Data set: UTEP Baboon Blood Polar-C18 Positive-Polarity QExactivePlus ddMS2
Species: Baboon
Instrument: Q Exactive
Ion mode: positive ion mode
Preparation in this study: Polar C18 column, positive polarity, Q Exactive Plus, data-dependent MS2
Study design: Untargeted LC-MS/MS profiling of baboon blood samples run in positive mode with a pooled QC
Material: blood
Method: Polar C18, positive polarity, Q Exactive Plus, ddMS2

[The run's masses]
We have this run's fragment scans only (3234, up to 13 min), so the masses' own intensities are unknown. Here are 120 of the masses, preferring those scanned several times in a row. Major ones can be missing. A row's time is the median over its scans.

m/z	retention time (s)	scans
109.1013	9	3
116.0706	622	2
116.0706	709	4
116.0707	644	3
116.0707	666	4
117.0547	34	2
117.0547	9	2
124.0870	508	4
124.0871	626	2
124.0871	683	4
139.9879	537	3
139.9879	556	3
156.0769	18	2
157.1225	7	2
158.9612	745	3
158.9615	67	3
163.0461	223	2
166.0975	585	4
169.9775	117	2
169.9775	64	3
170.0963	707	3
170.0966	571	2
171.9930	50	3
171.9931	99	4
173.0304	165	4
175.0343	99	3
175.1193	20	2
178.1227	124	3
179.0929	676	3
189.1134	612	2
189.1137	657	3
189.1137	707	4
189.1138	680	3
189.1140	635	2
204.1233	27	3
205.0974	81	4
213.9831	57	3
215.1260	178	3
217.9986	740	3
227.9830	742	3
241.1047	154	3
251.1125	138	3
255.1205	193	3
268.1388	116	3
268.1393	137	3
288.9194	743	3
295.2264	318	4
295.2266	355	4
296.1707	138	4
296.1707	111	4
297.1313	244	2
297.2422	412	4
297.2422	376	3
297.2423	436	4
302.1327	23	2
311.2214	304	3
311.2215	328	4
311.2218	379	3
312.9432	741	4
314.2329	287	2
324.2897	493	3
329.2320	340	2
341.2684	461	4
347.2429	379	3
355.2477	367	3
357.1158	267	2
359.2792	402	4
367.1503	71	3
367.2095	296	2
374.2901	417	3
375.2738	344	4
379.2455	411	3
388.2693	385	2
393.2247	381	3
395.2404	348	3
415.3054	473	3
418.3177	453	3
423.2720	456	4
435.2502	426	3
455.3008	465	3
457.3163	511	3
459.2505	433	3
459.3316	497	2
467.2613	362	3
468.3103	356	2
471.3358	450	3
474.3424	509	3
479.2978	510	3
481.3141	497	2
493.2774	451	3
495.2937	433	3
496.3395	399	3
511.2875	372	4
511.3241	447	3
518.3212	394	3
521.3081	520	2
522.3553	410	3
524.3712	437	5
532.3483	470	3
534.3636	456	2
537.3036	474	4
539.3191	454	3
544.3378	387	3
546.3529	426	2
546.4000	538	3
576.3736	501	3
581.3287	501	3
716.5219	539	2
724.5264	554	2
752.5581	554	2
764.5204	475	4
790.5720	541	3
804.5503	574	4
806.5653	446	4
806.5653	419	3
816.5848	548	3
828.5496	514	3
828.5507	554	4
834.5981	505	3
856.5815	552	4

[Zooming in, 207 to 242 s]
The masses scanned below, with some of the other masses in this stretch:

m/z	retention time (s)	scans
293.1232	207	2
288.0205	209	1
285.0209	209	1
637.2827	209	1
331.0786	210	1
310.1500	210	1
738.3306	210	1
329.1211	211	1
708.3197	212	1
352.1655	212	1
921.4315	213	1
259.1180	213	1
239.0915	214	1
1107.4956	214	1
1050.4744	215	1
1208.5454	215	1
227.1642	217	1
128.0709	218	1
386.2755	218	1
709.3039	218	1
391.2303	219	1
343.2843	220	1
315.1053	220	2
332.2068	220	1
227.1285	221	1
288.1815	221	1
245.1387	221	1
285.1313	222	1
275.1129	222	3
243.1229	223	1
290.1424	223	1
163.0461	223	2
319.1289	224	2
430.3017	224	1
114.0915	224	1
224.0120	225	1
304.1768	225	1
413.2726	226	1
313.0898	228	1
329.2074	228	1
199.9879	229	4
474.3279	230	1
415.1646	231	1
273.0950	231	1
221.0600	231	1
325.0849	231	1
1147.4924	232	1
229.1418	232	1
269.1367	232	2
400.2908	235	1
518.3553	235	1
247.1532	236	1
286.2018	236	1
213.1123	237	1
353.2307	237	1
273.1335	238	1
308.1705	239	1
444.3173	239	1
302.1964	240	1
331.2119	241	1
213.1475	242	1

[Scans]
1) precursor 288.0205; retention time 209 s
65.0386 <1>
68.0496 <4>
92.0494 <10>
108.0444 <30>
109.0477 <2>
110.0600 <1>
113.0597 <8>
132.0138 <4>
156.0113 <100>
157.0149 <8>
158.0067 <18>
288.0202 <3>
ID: Tentatively Cc1onc(NS(=O)(=O)c2ccc(N)cc2)c1Cl (C10H10ClN3O3S, [M+H]+).
Fragment ions:
  68.0496 = C4H6N+
  92.0494 = C6H6N+
  108.0444 = C6H6NO+
  113.0597 = C6H9O2+
  156.0113 = C6H6NO2S+
  288.0202 = C10H11ClN3O3S+ (precursor)
Chance of each structure for C10H10ClN3O3S [M+H]+:
  Cc1onc(NS(=O)(=O)c2ccc(N)cc2)c1Cl: 0.67
  not listed: 0.33

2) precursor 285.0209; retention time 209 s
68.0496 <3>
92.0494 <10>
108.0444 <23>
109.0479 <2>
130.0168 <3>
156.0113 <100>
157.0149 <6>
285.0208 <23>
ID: C10H9ClN4O2S, seen as [M+H]+; assigned to Sulfachloropyridazine, Nc1ccc(S(=O)(=O)Nc2ccc(Cl)nn2)cc1.
Fragment ions:
  92.0494 = C6H6N+
  108.0444 = C6H6NO+
  156.0113 = C6H6NO2S+
  285.0208 = C10H10ClN4O2S+ (precursor)
Chance of each structure for C10H9ClN4O2S [M+H]+:
  Sulfachloropyridazine, Nc1ccc(S(=O)(=O)Nc2ccc(Cl)nn2)cc1: 0.91
  Sulfaclozine, Nc1ccc(S(=O)(=O)Nc2cncc(Cl)n2)cc1: 0.04
  not listed: 0.05

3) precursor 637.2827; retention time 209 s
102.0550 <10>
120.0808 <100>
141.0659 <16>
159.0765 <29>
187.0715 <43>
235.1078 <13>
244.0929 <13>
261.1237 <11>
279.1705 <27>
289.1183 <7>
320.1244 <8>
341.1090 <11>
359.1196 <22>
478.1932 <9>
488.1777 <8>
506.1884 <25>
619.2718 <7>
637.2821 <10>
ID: C28H41N6O11+; most likely C28H40N6O11 as [M+H]+. No structure assigned.
Fragment ions:
  102.0550 = C4H8NO2+
  120.0808 = C8H10N+
  141.0659 = C6H9N2O2+
  159.0765 = C6H11N2O3+
  187.0715 = C7H11N2O4+
  235.1078 = C12H15N2O3+
  244.0929 = C9H14N3O5+
  261.1237 = C14H17N2O3+
  279.1705 = C15H23N2O3+
  289.1183 = C15H17N2O4+
  320.1244 = C15H18N3O5+
  359.1196 = C13H19N4O8+
  478.1932 = C21H28N5O8+
  488.1777 = C22H26N5O8+
  506.1884 = C22H28N5O9+
  619.2718 = C28H39N6O10+ loss of H2O
  637.2821 = C28H41N6O11+ (precursor)

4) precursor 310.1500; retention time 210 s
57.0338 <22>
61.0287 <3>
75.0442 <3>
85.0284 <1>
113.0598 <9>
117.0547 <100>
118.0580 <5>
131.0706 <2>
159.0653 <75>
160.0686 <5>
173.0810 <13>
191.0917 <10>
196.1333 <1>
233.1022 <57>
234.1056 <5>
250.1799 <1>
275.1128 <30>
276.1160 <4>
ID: C12H24NO8+; most likely C12H20O8 as [M+NH4]+. No structure assigned. Class: Glycerolipids.
Fragment ions:
  57.0338 = C3H5O+
  113.0598 = C6H9O2+
  117.0547 = C5H9O3+
  159.0653 = C7H11O4+
  173.0810 = C8H13O4+
  191.0917 = C8H15O5+
  233.1022 = C10H17O6+ loss of C2H7NO2
  275.1128 = C12H19O7+ loss of H2O + NH3
Chance of each structure for C12H20O8 [M+NH4]+:
  [3-(2,3-diacetyloxypropoxy)-2-hydroxypropyl] acetate, CC(=O)OCC(O)COCC(COC(C)=O)OC(C)=O: 0.23
  CC(=O)OCC(COCC(CO)OC(C)=O)OC(C)=O: 0.21
  not listed: 0.56

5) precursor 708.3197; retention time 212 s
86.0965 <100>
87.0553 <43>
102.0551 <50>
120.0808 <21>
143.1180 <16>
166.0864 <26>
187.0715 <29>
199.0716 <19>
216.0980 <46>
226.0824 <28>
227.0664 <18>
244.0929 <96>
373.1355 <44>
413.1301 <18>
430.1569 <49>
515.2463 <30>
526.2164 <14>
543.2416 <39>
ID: C31H46N7O12+; most likely C31H45N7O12 as [M+H]+. No structure assigned.
Fragment ions:
  86.0965 = C5H12N+
  87.0553 = C3H7N2O+
  102.0551 = C4H8NO2+
  120.0808 = C8H10N+
  143.1180 = C7H15N2O+
  166.0864 = C9H12NO2+
  187.0715 = C7H11N2O4+
  199.0716 = C8H11N2O4+
  216.0980 = C8H14N3O4+
  226.0824 = C9H12N3O4+
  227.0664 = C9H11N2O5+
  244.0929 = C9H14N3O5+
  413.1301 = C16H21N4O9+
  430.1569 = C16H24N5O9+
  515.2463 = C21H35N6O9+

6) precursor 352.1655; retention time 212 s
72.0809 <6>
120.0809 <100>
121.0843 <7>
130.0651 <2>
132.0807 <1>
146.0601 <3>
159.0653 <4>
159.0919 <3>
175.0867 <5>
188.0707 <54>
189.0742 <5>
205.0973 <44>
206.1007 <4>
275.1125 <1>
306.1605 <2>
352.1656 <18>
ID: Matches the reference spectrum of H-phe-trp-oh. Formula C20H21N3O3, ion [M+H]+, structure NC(Cc1ccccc1)C(=O)NC(Cc1c[nH]c2ccccc12)C(=O)O.
Fragment ions:
  72.0809 = C4H10N+
  120.0809 = C8H10N+ phenylalanine immonium
  130.0651 = C9H8N+ indolylmethyl (quinolinium)
  132.0807 = C9H10N+
  146.0601 = C9H8NO+
  159.0919 = C10H11N2+ tryptophan immonium
  175.0867 = C10H11N2O+
  188.0707 = C11H10NO2+
  205.0973 = C11H13N2O2+
  306.1605 = C19H20N3O+ loss of CH2O2
  352.1656 = C20H22N3O3+ (precursor)

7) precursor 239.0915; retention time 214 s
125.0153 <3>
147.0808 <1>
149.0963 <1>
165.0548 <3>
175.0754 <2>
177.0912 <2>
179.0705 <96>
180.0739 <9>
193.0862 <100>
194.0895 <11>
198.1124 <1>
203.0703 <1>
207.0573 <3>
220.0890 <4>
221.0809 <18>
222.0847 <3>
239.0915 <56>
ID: C12H15O5+; most likely C12H14O5 as [M+H]+. No structure assigned.
Fragment ions:
  179.0705 = C10H11O3+ loss of C2H4O2
  193.0862 = C11H13O3+ loss of CH2O2
  221.0809 = C12H13O4+ loss of H2O
  239.0915 = C12H15O5+ (precursor)
Chance of each structure for C12H14O5 [M+H]+:
  3-carboxy-4-methyl-5-propylene-2-furanpropanoic acid, CC=Cc1oc(CCC(=O)O)c(C(=O)O)c1C: 0.35
  3,4-dimethyl-5-carboxyethyl-2-furanacrylic acid, Cc1c(C=CC(=O)O)oc(CCC(=O)O)c1C: 0.14
  CC1=CC(=O)C(CC(=O)O)(CC(=O)O)C(C)=C1: 0.04
  CC1=CC=C(C)C(CC(=O)O)(CC(=O)O)C1=O: 0.03
  not listed: 0.44

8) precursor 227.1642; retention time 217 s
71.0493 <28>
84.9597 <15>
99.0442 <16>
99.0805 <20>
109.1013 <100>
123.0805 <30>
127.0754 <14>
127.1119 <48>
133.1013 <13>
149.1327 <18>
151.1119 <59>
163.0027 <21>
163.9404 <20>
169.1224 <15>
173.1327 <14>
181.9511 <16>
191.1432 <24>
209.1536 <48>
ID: The ion is C13H23O3+.
Fragment ions:
  71.0493 = C4H7O+
  99.0442 = C5H7O2+
  99.0805 = C6H11O+
  109.1013 = C8H13+
  123.0805 = C8H11O+
  127.0754 = C7H11O2+
  127.1119 = C8H15O+
  133.1013 = C10H13+
  149.1327 = C11H17+ loss of C2H6O3
  151.1119 = C10H15O+ loss of C3H8O2
  169.1224 = C10H17O2+ loss of C3H6O
  173.1327 = C13H17+ loss of 3 H2O
  191.1432 = C13H19O+ loss of 2 H2O
  209.1536 = C13H21O2+ loss of H2O

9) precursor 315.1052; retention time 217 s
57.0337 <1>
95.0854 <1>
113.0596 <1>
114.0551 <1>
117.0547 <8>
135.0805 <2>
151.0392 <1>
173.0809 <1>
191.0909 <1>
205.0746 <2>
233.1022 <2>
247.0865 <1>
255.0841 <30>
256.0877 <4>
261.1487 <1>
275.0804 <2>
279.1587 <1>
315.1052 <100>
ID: C12H20NaO8+; most likely C12H20O8 as [M+Na]+. No structure assigned. Class: Glycerolipids.
Fragment ions:
  117.0547 = C5H9O3+
  135.0805 = C9H11O+
  233.1022 = C10H17O6+ loss of C2H3NaO2
  255.0841 = C10H16NaO6+ loss of C2H4O2
  315.1052 = C12H20NaO8+ (precursor)
Chance of each structure for C12H20O8 [M+Na]+:
  [3-(2,3-diacetyloxypropoxy)-2-hydroxypropyl] acetate, CC(=O)OCC(O)COCC(COC(C)=O)OC(C)=O: 0.33
  CC(=O)OCC(COCC(CO)OC(C)=O)OC(C)=O: 0.16
  [2-(2,3-diacetyloxypropoxy)-3-hydroxypropyl] acetate, CC(=O)OCC(CO)OCC(COC(C)=O)OC(C)=O: 0.09
  [3-acetyloxy-2-(2-acetyloxy-1-methoxyethoxy)propyl] acetate, COC(COC(C)=O)OC(COC(C)=O)COC(C)=O: 0.03
  not listed: 0.39

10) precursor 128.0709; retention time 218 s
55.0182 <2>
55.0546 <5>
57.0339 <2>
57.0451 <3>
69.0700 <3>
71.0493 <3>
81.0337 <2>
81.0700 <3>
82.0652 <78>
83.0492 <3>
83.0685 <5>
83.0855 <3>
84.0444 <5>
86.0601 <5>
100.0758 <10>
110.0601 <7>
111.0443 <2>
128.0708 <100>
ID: The ion is C6H10NO2+.
Fragment ions:
  55.0546 = C4H7+ loss of C2H3NO2
  71.0493 = C4H7O+ loss of C2H3NO
  82.0652 = C5H8N+ loss of CH2O2
  84.0444 = C4H6NO+ loss of C2H4O
  86.0601 = C4H8NO+ loss of C2H2O
  100.0758 = C5H10NO+ loss of CO
  110.0601 = C6H8NO+ loss of H2O
  128.0708 = C6H10NO2+ (precursor)

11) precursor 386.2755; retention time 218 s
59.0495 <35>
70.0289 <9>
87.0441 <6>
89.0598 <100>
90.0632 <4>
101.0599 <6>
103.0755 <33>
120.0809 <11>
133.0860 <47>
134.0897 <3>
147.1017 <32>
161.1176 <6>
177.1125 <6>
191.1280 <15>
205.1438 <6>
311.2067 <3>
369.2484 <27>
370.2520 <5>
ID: C17H40NO8+; most likely C17H36O8 as [M+NH4]+. No structure assigned.
Fragment ions:
  59.0495 = C3H7O+
  87.0441 = C4H7O2+
  89.0598 = C4H9O2+
  101.0599 = C5H9O2+
  103.0755 = C5H11O2+
  133.0860 = C6H13O3+
  147.1017 = C7H15O3+
  161.1176 = C8H17O3+
  177.1125 = C8H17O4+
  191.1280 = C9H19O4+
  205.1438 = C10H21O4+
  369.2484 = C17H37O8+ loss of NH3

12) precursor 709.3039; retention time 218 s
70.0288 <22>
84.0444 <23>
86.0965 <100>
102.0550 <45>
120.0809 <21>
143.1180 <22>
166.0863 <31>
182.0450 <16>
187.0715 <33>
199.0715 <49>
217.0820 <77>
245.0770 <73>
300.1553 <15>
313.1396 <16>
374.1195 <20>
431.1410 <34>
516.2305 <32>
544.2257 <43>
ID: C31H45N6O13+; most likely C31H44N6O13 as [M+H]+. No structure assigned. Class: Polypeptides.
Fragment ions:
  70.0288 = C3H4NO+
  84.0444 = C4H6NO+
  86.0965 = C5H12N+
  102.0550 = C4H8NO2+
  120.0809 = C8H10N+
  143.1180 = C7H15N2O+
  166.0863 = C9H12NO2+
  182.0450 = C8H8NO4+
  187.0715 = C7H11N2O4+
  199.0715 = C8H11N2O4+
  217.0820 = C8H13N2O5+
  245.0770 = C9H13N2O6+
  300.1553 = C13H22N3O5+
  374.1195 = C14H20N3O9+
  431.1410 = C16H23N4O10+
  516.2305 = C21H34N5O10+
  544.2257 = C22H34N5O11+
Chance of each structure for C31H44N6O13 [M+H]+:
  CCC(C)C(NC(=O)CNC(=O)C(CCC(=O)O)NC(=O)C(CCC(=O)O)NC(=O)C(N)CC(=O)O)C(=O)NC(Cc1ccccc1)C(=O)O (in silico): 0.11
  CC(C)CC(NC(=O)CNC(=O)C(CCC(=O)O)NC(=O)C(CCC(=O)O)NC(=O)C(N)CC(=O)O)C(=O)NC(Cc1ccccc1)C(=O)O (in silico): 0.06
  not listed: 0.83

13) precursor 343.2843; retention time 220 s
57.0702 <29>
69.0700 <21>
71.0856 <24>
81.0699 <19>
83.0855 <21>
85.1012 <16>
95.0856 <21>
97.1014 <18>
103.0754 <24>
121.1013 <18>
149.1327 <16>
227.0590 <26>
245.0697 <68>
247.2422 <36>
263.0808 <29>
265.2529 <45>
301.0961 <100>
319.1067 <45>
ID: C20H39O4+; most likely C20H38O4 as [M+H]+. No structure assigned.
Fragment ions:
  57.0702 = C4H9+
  69.0700 = C5H9+
  71.0856 = C5H11+
  81.0699 = C6H9+
  83.0855 = C6H11+
  85.1012 = C6H13+
  95.0856 = C7H11+
  97.1014 = C7H13+
  103.0754 = C5H11O2+
  121.1013 = C9H13+
  149.1327 = C11H17+
  247.2422 = C18H31+
  265.2529 = C18H33O+ loss of C2H6O3
Chance of each structure for C20H38O4 [M+H]+:
  9-acetyloxyoctadecanoic acid, CCCCCCCCCC(CCCCCCCC(=O)O)OC(C)=O: 0.11
  8-acetyloxyoctadecanoic acid, CCCCCCCCCCC(CCCCCCC(=O)O)OC(C)=O: 0.04
  12-acetyloxyoctadecanoic acid, CCCCCCC(CCCCCCCCCCC(=O)O)OC(C)=O: 0.03
  10-acetyloxyoctadecanoic acid, CCCCCCCCC(CCCCCCCCC(=O)O)OC(C)=O: 0.03
  not listed: 0.79

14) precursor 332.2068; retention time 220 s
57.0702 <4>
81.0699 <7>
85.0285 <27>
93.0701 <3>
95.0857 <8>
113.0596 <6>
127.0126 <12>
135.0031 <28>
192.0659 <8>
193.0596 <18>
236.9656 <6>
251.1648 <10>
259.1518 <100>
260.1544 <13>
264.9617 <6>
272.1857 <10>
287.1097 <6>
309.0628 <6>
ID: Mass differences fit C2H4O2 to 272.1857. Small ions: 113.0596 C6H9O2+, 95.0857 C7H11+, 85.0285 C4H5O2+, 81.0699 C6H9+.

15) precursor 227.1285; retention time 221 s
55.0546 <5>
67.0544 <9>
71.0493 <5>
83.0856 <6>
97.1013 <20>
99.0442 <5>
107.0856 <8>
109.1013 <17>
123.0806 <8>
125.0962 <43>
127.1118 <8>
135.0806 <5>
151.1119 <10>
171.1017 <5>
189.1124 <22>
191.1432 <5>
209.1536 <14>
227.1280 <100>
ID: The ion is C12H19O4+.
Fragment ions:
  55.0546 = C4H7+
  67.0544 = C5H7+
  71.0493 = C4H7O+
  83.0856 = C6H11+
  97.1013 = C7H13+
  99.0442 = C5H7O2+
  107.0856 = C8H11+
  109.1013 = C8H13+
  123.0806 = C8H11O+
  125.0962 = C8H13O+
  127.1118 = C8H15O+
  135.0806 = C9H11O+ loss of C3H8O3
  151.1119 = C10H15O+ loss of C2H4O3
  171.1017 = C9H15O3+ loss of C3H4O
  189.1124 = C9H17O4+ loss of C3H2
  227.1280 = C12H19O4+ (precursor)

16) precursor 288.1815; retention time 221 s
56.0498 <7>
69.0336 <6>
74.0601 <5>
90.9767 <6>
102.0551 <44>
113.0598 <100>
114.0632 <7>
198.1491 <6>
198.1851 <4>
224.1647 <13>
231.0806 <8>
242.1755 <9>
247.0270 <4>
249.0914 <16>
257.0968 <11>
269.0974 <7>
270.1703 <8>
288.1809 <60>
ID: Mass differences fit CH2O2 + H2O to 224.1647. Formula candidates: C14H26NO5+, score 0.74. If right, neutral C14H25NO5, [M+H]+. Assuming C14H26NO5+: fragments: 270.1703 C14H24NO4+, 242.1755 C13H24NO3+, 224.1647 C13H22NO2+, 198.1851 C12H24NO+, 198.1491 C11H20NO2+, 113.0598 C6H9O2+, 102.0551 C4H8NO2+, 74.0601 C3H8NO+, 69.0336 C4H5O+, 56.0498 C3H6N+.

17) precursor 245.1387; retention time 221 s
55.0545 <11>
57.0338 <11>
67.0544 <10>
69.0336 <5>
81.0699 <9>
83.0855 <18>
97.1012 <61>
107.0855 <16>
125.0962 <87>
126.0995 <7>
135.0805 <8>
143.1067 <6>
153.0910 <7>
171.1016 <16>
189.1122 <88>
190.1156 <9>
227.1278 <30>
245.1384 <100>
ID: The ion is C12H21O5+.
Fragment ions:
  55.0545 = C4H7+
  57.0338 = C3H5O+
  67.0544 = C5H7+
  69.0336 = C4H5O+
  81.0699 = C6H9+
  83.0855 = C6H11+
  97.1012 = C7H13+
  107.0855 = C8H11+
  125.0962 = C8H13O+
  135.0805 = C9H11O+
  143.1067 = C8H15O2+
  153.0910 = C9H13O2+ loss of C3H8O3
  171.1016 = C9H15O3+ loss of C3H6O2
  189.1122 = C9H17O4+ loss of C3H4O
  227.1278 = C12H19O4+ loss of H2O
  245.1384 = C12H21O5+ (precursor)

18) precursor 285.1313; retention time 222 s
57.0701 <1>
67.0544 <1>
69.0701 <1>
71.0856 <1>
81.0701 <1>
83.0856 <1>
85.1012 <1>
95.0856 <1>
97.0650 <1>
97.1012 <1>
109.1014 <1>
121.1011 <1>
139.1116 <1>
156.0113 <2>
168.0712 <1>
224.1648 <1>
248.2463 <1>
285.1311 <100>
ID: Small ions: 139.1116 C9H15O+, 121.1011 C9H13+, 109.1014 C8H13+, 97.1012 C7H13+, 97.0650 C6H9O+, 95.0856 C7H11+, 85.1012 C6H13+, 83.0856 C6H11+, 81.0701 C6H9+, 71.0856 C5H11+, 69.0701 C5H9+, 67.0544 C5H7+, 57.0701 C4H9+.

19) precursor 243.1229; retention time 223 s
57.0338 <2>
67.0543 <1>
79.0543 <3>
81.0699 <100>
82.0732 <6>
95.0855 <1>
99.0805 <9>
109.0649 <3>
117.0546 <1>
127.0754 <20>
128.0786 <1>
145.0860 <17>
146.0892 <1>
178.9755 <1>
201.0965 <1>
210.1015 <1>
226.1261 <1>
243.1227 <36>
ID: The ion is C12H19O5+.
Fragment ions:
  81.0699 = C6H9+
  99.0805 = C6H11O+
  127.0754 = C7H11O2+
  145.0860 = C7H13O3+ loss of C5H6O2
  243.1227 = C12H19O5+ (precursor)

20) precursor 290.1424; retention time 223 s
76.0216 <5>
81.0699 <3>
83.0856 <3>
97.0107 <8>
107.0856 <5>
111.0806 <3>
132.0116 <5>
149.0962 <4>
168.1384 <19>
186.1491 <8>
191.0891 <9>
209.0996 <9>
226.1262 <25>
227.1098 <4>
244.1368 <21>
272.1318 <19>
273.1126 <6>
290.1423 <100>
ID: C13H24NO4S+; most likely C13H23NO4S as [M+H]+. No structure assigned.
Fragment ions:
  76.0216 = C2H6NS+
  81.0699 = C6H9+
  83.0856 = C6H11+
  97.0107 = C5H5S+
  107.0856 = C8H11+
  111.0806 = C7H11O+
  132.0116 = C4H6NO2S+
  149.0962 = C10H13O+
  168.1384 = C10H18NO+
  186.1491 = C10H20NO2+
  191.0891 = C12H15S+
  209.0996 = C12H17OS+
  226.1262 = C12H20NOS+ loss of CH2O2 + H2O
  227.1098 = C12H19O2S+ loss of CH5NO2
  244.1368 = C12H22NO2S+ loss of CH2O2
  272.1318 = C13H22NO3S+ loss of H2O
  290.1423 = C13H24NO4S+ (precursor)
Chance of each structure for C13H23NO4S [M+H]+:
  O=C(O)CCCCCCCCC1NC(C(=O)O)CS1 (in silico): 0.18
  not listed: 0.82

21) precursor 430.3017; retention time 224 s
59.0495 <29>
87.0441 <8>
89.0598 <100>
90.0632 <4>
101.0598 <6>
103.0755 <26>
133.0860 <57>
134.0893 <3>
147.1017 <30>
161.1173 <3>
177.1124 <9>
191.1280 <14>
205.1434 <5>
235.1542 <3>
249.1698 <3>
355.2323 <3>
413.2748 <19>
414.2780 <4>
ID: C19H44NO9+; most likely C19H40O9 as [M+NH4]+. No structure assigned.
Fragment ions:
  59.0495 = C3H7O+
  87.0441 = C4H7O2+
  89.0598 = C4H9O2+
  101.0598 = C5H9O2+
  103.0755 = C5H11O2+
  133.0860 = C6H13O3+
  147.1017 = C7H15O3+
  177.1124 = C8H17O4+
  191.1280 = C9H19O4+
  205.1434 = C10H21O4+
  413.2748 = C19H41O9+ loss of NH3

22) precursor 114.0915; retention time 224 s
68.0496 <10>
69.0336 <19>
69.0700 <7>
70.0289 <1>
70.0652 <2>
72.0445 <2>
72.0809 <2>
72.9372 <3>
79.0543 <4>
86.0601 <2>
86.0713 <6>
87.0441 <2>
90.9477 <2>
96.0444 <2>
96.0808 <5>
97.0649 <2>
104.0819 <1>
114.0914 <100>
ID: Tentatively Caprolactam, OC1=NCCCCC1 (C6H11NO, [M+H]+).
Fragment ions:
  68.0496 = C4H6N+ loss of C2H6O
  69.0336 = C4H5O+ loss of C2H7N
  69.0700 = C5H9+ loss of CH3NO
  70.0289 = C3H4NO+ loss of C3H8
  70.0652 = C4H8N+ loss of C2H4O
  72.0445 = C3H6NO+ loss of C3H6
  72.0809 = C4H10N+ loss of C2H2O
  79.0543 = C6H7+ loss of H2O + NH3
  86.0601 = C4H8NO+ loss of C2H4
  96.0808 = C6H10N+ loss of H2O
  97.0649 = C6H9O+ loss of NH3
  114.0914 = C6H12NO+ (precursor)
Chance of each structure:
  Caprolactam, OC1=NCCCCC1 as [M+H]+: 0.59
  Aminocaproic acid, NCCCCCC(=O)O as [M+H-H2O]+: 0.08
  not listed: 0.33

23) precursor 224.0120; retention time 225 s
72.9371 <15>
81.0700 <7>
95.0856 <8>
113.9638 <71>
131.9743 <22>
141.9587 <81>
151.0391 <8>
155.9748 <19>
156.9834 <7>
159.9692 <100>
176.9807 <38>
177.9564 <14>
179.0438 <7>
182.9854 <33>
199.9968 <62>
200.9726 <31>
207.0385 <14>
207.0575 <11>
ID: Likely inorganic or metal-containing ion.

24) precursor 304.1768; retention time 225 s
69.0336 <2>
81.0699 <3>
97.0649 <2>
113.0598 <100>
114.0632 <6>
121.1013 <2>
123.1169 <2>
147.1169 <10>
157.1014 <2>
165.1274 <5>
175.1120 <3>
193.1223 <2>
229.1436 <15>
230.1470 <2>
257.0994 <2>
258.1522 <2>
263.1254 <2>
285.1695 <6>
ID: Tentatively C=C(C)C(=O)OCCOCCOCCOC(=O)C(=C)C or a related isomer (C14H22O6, [M+NH4]+).
Fragment ions:
  113.0598 = C6H9O2+
  147.1169 = C11H15+
  165.1274 = C11H17O+
  229.1436 = C12H21O4+ loss of C2H5NO2
Chance of each structure for C14H22O6 [M+NH4]+:
  C=C(C)C(=O)OCCOCCOCCOC(=O)C(=C)C: 0.40
  not listed: 0.60

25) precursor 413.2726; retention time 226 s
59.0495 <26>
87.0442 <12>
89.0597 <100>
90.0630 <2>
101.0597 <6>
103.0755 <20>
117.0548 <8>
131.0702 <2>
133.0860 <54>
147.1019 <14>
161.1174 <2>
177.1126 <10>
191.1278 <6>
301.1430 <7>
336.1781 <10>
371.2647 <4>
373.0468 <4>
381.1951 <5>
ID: C19H41O9+; most likely C19H40O9 as [M+H]+. No structure assigned.
Fragment ions:
  59.0495 = C3H7O+
  87.0442 = C4H7O2+
  89.0597 = C4H9O2+
  101.0597 = C5H9O2+
  103.0755 = C5H11O2+
  117.0548 = C5H9O3+
  133.0860 = C6H13O3+
  147.1019 = C7H15O3+
  177.1126 = C8H17O4+
  191.1278 = C9H19O4+

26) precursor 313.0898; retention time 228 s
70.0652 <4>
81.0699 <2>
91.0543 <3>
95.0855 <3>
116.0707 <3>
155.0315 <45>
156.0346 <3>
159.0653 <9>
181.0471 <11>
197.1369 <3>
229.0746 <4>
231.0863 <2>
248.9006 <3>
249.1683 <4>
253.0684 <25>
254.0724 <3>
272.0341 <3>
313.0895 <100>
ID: C12H18NaO8+; most likely C12H18O8 as [M+Na]+. No structure assigned.
Fragment ions:
  81.0699 = C6H9+
  91.0543 = C7H7+
  95.0855 = C7H11+
  155.0315 = C5H8NaO4+
  159.0653 = C7H11O4+
  181.0471 = C7H10NaO4+
  231.0863 = C10H15O6+ loss of C2H3NaO2
  253.0684 = C10H14NaO6+ loss of C2H4O2
  313.0895 = C12H18NaO8+ (precursor)
Chance of each structure for C12H18O8 [M+Na]+:
  2,3-diacetyloxypropyl 2-acetyloxypropanoate, CC(=O)OCC(COC(=O)C(C)OC(C)=O)OC(C)=O: 0.18
  2-(2-acetyloxypropanoyloxy)ethyl 2-acetyloxypropanoate, CC(=O)OC(C)C(=O)OCCOC(=O)C(C)OC(C)=O: 0.09
  2-(3-acetyloxypropanoyloxy)ethyl 3-acetyloxypropanoate, CC(=O)OCCC(=O)OCCOC(=O)CCOC(C)=O: 0.04
  CC(=O)OCC(COC(C)=O)OC(=O)C(C)OC(C)=O (in silico): 0.03
  not listed: 0.66

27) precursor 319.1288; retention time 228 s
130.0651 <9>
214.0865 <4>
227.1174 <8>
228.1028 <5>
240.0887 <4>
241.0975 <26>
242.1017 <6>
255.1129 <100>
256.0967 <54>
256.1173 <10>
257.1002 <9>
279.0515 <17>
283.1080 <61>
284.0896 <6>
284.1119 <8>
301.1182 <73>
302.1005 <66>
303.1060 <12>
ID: C16H19N2O5+; most likely C16H18N2O5 as [M+H]+. No structure assigned.
Fragment ions:
  130.0651 = C9H8N+
  214.0865 = C13H12NO2+
  227.1174 = C14H15N2O+ loss of C2H4O4
  228.1028 = C14H14NO2+ loss of C2H5NO3
  241.0975 = C14H13N2O2+ loss of C2H6O3
  255.1129 = C15H15N2O2+ loss of CH2O2 + H2O
  256.0967 = C15H14NO3+ loss of CH5NO2
  283.1080 = C16H15N2O3+ loss of 2 H2O
  301.1182 = C16H17N2O4+ loss of H2O
Chance of each structure for C16H18N2O5 [M+H]+:
  C=CC1=C(C)C(=O)NC1=CC1(O)NC(=O)C(CCC(=O)O)=C1C: 0.16
  C=CC1=C(C)C(=O)NC1(O)C=C1NC(=O)C(CCC(=O)O)=C1C: 0.15
  C=CC1=C(C)C(O)(C=C2NC(=O)C(CCC(=O)O)=C2C)NC1=O: 0.12
  C=CC1=C(C)C(=CC2(O)NC(=O)C(CCC(=O)O)=C2C)NC1=O: 0.12
  not listed: 0.45

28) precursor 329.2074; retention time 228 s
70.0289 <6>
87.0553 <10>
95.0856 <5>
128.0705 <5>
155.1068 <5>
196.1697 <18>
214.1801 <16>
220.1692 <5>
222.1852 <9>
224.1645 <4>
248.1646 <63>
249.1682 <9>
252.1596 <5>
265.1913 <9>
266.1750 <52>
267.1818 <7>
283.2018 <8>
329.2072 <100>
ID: C16H29N2O5+; most likely C16H28N2O5 as [M+H]+. No structure assigned.
Fragment ions:
  70.0289 = C3H4NO+
  87.0553 = C3H7N2O+
  95.0856 = C7H11+
  128.0705 = C6H10NO2+
  155.1068 = C9H15O2+
  196.1697 = C12H22NO+
  214.1801 = C12H24NO2+
  220.1692 = C14H22NO+
  222.1852 = C14H24NO+
  224.1645 = C13H22NO2+
  248.1646 = C15H22NO2+
  252.1596 = C14H22NO3+ loss of C2H7NO2
  265.1913 = C15H25N2O2+ loss of CH2O2 + H2O
  266.1750 = C15H24NO3+ loss of CH5NO2
  283.2018 = C15H27N2O3+ loss of CH2O2
  329.2072 = C16H29N2O5+ (precursor)

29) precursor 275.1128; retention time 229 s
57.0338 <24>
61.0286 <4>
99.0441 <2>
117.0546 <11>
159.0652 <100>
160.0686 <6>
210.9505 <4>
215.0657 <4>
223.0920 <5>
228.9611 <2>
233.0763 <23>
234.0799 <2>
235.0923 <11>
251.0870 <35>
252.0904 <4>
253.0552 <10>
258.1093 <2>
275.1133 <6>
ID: Ion formula probably C12H19O7+. Another ion of the same compound would help confirm this.
Fragment ions:
  57.0338 = C3H5O+
  117.0546 = C5H9O3+
  159.0652 = C7H11O4+
  275.1133 = C12H19O7+ (precursor)

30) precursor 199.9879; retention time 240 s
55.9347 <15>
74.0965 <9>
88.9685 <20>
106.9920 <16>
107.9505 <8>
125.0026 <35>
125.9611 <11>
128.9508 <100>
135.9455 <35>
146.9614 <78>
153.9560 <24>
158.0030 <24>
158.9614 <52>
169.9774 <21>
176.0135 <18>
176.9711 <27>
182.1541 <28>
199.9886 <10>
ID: Likely iron adduct ion: FeC5H8N2O3+.

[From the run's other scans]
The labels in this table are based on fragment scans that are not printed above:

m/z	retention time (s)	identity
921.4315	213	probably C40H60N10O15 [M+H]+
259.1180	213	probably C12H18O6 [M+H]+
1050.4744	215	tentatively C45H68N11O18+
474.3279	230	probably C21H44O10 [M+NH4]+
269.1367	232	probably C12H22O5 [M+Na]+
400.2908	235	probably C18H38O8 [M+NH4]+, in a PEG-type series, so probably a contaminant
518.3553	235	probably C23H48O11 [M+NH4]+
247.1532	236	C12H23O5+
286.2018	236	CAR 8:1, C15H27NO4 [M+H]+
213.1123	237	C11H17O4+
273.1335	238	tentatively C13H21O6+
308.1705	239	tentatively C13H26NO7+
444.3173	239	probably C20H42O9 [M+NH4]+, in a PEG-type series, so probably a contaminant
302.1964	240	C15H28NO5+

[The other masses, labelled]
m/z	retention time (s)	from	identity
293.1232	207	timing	probably [M+H]+ of the molecule that gives 310.1500 (C12H20O8)
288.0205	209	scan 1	tentatively Cc1onc(NS(=O)(=O)c2ccc(N)cc2)c1Cl, C10H10ClN3O3S [M+H]+, often an added standard
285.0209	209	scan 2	Sulfachloropyridazine, C10H9ClN4O2S [M+H]+, often an added standard
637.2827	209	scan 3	probably C28H40N6O11 [M+H]+
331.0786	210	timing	probably [M+K]+ of the molecule that gives 310.1500 (C12H20O8)
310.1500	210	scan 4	probably C12H20O8 [M+NH4]+
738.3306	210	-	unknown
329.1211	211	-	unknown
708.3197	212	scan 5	probably C31H45N7O12 [M+H]+
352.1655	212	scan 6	putatively H-phe-trp-oh, C20H21N3O3 [M+H]+
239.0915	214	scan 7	probably C12H14O5 [M+H]+
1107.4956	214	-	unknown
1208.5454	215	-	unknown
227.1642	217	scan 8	C13H23O3+
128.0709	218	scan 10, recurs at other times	C6H10NO2+ (perhaps background, or a peak's tail)
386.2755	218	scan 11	probably C17H36O8 [M+NH4]+
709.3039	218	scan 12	probably C31H44N6O13 [M+H]+
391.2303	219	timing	probably [M+Na]+ of the molecule that gives 386.2755 (C17H36O8)
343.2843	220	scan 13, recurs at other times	probably C20H38O4 [M+H]+ (perhaps background, or a peak's tail)
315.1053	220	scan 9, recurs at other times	probably C12H20O8 [M+Na]+ (perhaps background, or a peak's tail)
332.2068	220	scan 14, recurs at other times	unknown (perhaps background, or a peak's tail)
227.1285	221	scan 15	C12H19O4+
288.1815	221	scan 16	unknown
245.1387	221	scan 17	C12H21O5+
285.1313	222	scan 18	unknown
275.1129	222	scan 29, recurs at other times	tentatively C12H19O7+ (perhaps background, or a peak's tail)
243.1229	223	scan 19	C12H19O5+
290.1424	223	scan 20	probably C13H23NO4S [M+H]+
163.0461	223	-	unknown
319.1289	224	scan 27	probably C16H18N2O5 [M+H]+
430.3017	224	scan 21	probably C19H40O9 [M+NH4]+
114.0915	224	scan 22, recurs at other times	tentatively Caprolactam, C6H11NO [M+H]+, usually a lab contaminant (perhaps background, or a peak's tail)
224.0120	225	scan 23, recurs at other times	probably an inorganic or metal-containing ion (perhaps background, or a peak's tail)
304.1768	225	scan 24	tentatively C=C(C)C(=O)OCCOCCOCCOC(=O)C(=C)C or an isomer, C14H22O6 [M+NH4]+, usually a lab contaminant
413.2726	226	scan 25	probably C19H40O9 [M+H]+
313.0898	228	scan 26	probably C12H18O8 [M+Na]+
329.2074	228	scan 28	probably C16H28N2O5 [M+H]+
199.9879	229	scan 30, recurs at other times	probably an iron adduct ion (perhaps background, or a peak's tail)
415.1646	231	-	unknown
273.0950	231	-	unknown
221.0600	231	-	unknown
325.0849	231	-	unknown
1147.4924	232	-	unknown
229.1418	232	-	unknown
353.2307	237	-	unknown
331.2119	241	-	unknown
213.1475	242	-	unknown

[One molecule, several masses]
- At 210 s, 3 masses probably come from one molecule, C12H20O8: 310.1500 [M+NH4]+, 293.1232 [M+H]+ and 331.0786 [M+K]+.
- At 218 s, 2 masses probably come from one molecule, C17H36O8: 386.2755 [M+NH4]+ and 391.2303 [M+Na]+.